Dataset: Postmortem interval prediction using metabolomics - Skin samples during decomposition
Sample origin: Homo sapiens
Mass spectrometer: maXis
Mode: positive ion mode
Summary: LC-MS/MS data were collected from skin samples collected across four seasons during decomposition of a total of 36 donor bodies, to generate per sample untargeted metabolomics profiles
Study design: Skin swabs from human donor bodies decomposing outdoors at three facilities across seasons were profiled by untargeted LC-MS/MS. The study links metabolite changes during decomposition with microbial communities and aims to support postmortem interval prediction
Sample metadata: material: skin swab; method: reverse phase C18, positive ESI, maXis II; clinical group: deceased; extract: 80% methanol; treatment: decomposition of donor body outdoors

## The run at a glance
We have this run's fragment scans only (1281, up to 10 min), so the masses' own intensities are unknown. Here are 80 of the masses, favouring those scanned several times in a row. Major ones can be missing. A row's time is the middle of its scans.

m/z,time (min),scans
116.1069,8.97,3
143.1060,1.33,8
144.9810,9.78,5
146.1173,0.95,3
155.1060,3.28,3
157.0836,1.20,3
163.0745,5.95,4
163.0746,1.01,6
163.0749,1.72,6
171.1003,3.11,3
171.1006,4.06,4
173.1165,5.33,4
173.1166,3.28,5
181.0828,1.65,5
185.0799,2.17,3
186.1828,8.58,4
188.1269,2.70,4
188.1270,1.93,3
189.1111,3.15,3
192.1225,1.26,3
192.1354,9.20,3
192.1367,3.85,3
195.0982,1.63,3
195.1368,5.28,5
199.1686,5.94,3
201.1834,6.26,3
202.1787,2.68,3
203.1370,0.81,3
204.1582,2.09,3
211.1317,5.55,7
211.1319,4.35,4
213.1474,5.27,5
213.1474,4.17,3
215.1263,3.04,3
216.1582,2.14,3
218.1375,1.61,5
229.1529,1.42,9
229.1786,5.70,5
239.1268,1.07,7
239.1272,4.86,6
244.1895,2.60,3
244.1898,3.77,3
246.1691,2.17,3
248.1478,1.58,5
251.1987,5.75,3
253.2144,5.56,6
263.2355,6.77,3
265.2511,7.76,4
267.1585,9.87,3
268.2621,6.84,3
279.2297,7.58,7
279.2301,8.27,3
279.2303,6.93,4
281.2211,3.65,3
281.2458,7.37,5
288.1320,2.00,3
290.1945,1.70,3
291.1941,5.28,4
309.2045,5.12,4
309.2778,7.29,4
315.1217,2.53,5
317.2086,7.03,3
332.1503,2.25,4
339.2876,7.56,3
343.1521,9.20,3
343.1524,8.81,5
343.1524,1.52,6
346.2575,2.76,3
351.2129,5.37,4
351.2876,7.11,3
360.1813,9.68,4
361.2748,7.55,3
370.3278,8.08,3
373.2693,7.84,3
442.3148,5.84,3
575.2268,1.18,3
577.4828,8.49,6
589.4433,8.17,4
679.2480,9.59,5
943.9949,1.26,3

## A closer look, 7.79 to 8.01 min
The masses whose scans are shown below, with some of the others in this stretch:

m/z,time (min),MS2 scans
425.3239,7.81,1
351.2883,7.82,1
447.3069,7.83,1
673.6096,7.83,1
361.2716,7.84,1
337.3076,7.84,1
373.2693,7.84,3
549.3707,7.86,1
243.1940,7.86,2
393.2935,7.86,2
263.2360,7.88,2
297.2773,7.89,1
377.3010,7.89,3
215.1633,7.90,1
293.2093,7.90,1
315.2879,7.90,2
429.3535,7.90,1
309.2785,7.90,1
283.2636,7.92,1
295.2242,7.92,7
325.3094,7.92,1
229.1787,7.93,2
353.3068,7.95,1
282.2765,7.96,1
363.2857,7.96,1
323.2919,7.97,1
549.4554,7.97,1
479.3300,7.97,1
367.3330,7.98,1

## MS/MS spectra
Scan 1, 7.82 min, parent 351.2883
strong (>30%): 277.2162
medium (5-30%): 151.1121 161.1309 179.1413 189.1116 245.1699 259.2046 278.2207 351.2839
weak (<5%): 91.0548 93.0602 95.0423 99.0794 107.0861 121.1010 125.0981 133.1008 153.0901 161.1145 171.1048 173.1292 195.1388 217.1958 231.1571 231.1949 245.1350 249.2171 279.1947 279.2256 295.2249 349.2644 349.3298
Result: The ion is C22H39O3+.
Fragment ions:
- 277.2162 = C18H29O2+
- 231.1949 = C13H27O3+
- 217.1958 = C16H25+
- 179.1413 = C12H19O+
- 161.1309 = C12H17+
- 151.1121 = C10H15O+

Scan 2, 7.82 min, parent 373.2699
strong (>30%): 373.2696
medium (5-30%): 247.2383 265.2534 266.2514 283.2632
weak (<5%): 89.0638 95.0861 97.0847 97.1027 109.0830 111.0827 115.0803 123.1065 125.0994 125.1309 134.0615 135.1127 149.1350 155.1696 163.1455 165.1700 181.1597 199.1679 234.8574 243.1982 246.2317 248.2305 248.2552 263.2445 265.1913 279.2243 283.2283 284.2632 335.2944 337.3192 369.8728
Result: The ion is C22H38NaO3+. This ion alone may not settle the call.
Fragment ions:
- 373.2696 = C22H38NaO3+ precursor
- 283.2632 = C18H35O2+
- 283.2283 = C17H31O3+
- 265.2534 = C18H33O+
- 243.1982 = C14H27O3+
- 199.1679 = C12H23O2+
- 181.1597 = C12H21O+
- 125.1309 = C9H17+
- 97.1027 = C7H13+
- 95.0861 = C7H11+

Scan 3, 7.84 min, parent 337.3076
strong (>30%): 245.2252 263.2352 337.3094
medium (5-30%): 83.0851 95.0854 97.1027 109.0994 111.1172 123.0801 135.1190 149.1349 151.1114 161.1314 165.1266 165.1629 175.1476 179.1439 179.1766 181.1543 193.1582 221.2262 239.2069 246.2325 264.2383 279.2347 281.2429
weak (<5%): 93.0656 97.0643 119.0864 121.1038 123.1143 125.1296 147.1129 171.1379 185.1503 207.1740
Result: The ion is C22H41O2+. Class: Fatty Acyls.
Fragment ions:
- 337.3094 = C22H41O2+ precursor
- 279.2347 = C18H31O2+
- 263.2352 = C18H31O+
- 221.2262 = C16H29+
- 207.1740 = C14H23O+
- 193.1582 = C13H21O+
- 179.1439 = C12H19O+
- 175.1476 = C13H19+
- 171.1379 = C10H19O2+
- 165.1629 = C12H21+
- 165.1266 = C11H17O+
- 161.1314 = C12H17+
- 151.1114 = C10H15O+
- 123.0801 = C8H11O+
- 119.0864 = C9H11+
- 111.1172 = C8H15+
- 97.1027 = C7H13+
- 97.0643 = C6H9O+
- 95.0854 = C7H11+
- 83.0851 = C6H11+

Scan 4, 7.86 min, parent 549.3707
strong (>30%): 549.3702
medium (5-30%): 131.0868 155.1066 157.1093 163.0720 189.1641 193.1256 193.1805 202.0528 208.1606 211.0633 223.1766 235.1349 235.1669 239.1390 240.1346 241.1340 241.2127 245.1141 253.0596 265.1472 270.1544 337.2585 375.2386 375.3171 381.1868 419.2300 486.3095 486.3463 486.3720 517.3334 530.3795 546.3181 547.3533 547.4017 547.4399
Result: Tentative composition C30H54NaO7+. This ion alone may not settle the call.

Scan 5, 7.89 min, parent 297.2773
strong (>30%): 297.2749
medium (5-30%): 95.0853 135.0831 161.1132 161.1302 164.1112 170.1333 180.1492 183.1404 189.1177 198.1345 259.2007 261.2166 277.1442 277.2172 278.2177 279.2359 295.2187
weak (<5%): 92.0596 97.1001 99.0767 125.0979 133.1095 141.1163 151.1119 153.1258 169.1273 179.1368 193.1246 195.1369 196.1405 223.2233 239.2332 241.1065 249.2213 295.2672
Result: Low-mass fragments fit 125.0979 C8H13O+, 97.1001 C7H13+. No confident formula. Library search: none.

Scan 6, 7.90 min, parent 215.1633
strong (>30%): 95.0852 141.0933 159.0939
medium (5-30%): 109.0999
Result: Tentative composition C12H23O3+. This spectrum alone may not be enough to confirm it.

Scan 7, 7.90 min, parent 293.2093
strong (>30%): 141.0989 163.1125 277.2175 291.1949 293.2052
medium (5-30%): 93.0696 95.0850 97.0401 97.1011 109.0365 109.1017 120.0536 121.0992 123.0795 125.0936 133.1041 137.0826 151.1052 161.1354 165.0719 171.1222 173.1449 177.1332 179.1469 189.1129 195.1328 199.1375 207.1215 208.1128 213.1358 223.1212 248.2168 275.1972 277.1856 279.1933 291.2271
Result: Low-mass fragments fit 109.1017 C8H13+, 97.1011 C7H13+. No confident formula. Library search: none.

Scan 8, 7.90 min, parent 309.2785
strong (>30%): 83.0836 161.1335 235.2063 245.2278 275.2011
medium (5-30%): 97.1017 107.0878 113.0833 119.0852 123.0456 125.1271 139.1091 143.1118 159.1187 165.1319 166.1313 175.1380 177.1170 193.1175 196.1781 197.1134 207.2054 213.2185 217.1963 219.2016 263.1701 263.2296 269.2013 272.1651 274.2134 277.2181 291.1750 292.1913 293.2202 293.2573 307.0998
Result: Tentative composition C20H37O2+. Much of the strong signal is not assigned to this ion.

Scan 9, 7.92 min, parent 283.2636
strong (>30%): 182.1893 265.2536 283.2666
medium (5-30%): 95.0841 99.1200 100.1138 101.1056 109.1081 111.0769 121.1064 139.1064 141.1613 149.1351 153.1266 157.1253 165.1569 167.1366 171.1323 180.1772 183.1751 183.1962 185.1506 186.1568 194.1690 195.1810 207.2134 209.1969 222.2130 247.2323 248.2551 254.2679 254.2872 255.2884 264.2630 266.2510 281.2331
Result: A weak lead: FA 18:1, C18H34O2, [M+H]+.

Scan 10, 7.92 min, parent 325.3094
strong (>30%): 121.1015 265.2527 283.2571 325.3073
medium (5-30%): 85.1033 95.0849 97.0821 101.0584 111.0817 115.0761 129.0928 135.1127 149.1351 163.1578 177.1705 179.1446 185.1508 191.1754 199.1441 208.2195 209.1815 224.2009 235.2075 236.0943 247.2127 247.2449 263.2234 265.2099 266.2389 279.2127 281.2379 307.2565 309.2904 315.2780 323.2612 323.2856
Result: Tentative composition C21H41O2+.

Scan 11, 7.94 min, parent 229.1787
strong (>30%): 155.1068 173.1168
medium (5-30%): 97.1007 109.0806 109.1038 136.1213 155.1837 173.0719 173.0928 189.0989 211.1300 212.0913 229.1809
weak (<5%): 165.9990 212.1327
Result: Tentative composition C13H25O3+.
Fragment ions:
- 229.1809 = C13H25O3+ precursor
- 173.1168 = C9H17O3+
- 155.1068 = C9H15O2+
- 97.1007 = C7H13+
Possible structures for C13H24O3 [M+H]+ (probability):
- butyl 8-oxononanoate, CCCCOC(=O)CCCCCCC(C)=O 0.04
- butyl 9-oxononanoate, CCCCOC(=O)CCCCCCCC=O 0.04
- butyl 4-oxononanoate, CCCCCC(=O)CCC(=O)OCCCC 0.03
- other 0.89

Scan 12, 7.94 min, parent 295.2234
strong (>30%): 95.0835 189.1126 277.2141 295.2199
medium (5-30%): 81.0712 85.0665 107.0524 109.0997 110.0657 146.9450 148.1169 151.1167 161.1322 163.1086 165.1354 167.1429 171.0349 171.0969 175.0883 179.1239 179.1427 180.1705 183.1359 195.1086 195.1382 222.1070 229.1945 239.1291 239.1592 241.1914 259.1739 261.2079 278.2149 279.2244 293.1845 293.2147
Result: The ion is C18H31O3+. A better scan would help confirm this.

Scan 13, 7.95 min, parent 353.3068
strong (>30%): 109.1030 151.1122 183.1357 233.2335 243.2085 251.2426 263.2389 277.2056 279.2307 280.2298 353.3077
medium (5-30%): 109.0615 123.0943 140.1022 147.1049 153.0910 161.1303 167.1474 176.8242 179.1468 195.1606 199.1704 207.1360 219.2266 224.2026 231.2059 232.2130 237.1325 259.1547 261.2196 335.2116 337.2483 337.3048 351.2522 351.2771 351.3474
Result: Tentative composition C22H41O3+. A better scan would help confirm this. Much of the strong signal is not assigned to this ion.

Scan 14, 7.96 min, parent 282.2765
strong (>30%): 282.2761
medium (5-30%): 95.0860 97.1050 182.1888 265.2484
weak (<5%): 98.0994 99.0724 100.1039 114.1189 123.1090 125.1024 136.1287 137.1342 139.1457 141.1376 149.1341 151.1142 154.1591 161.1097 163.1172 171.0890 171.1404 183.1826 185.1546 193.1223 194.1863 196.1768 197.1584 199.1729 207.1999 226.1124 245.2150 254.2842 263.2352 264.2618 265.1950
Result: Tentative composition C18H36NO+.

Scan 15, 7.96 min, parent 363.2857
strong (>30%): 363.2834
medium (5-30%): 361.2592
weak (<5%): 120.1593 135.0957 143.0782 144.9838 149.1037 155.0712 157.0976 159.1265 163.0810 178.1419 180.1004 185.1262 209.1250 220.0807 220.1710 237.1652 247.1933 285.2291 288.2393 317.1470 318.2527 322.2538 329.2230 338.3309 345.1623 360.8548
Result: The ion is C21H40NaO3+. This ion alone may not settle the call.

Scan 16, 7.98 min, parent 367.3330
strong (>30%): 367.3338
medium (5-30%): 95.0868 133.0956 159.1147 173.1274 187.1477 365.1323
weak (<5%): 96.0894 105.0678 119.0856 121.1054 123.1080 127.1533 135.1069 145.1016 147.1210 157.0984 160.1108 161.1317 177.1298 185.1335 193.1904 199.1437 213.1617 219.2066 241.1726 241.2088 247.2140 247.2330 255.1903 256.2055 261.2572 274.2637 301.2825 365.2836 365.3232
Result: Tentative composition C27H43+. A better scan would help confirm this.

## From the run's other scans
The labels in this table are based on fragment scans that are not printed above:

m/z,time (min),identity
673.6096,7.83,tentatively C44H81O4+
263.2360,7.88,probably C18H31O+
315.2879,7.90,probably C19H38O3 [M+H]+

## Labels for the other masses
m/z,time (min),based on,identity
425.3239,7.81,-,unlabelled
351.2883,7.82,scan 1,C22H39O3+
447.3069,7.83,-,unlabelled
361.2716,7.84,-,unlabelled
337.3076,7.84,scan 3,C22H41O2+
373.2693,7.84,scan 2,probably C22H38NaO3+
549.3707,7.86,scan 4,tentatively C30H54NaO7+
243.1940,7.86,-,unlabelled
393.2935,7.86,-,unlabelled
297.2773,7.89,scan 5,unlabelled
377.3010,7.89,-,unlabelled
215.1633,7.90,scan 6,tentatively C12H23O3+
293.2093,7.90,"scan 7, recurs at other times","unlabelled (perhaps background, or a peak's tail)"
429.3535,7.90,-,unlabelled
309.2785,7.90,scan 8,tentatively C20H37O2+ (the spectrum may be mixed)
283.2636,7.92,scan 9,"tentatively FA 18:1, C18H34O2 [M+H]+"
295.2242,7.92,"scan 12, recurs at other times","probably C18H31O3+ (perhaps background, or a peak's tail)"
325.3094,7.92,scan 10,tentatively C21H41O2+
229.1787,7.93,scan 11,tentatively C13H25O3+
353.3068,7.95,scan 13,tentatively C22H41O3+ (the spectrum may be mixed)
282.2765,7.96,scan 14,tentatively C18H36NO+
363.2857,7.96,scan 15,probably C21H40NaO3+
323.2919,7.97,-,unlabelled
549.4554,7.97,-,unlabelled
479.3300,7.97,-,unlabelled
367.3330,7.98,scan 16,tentatively C27H43+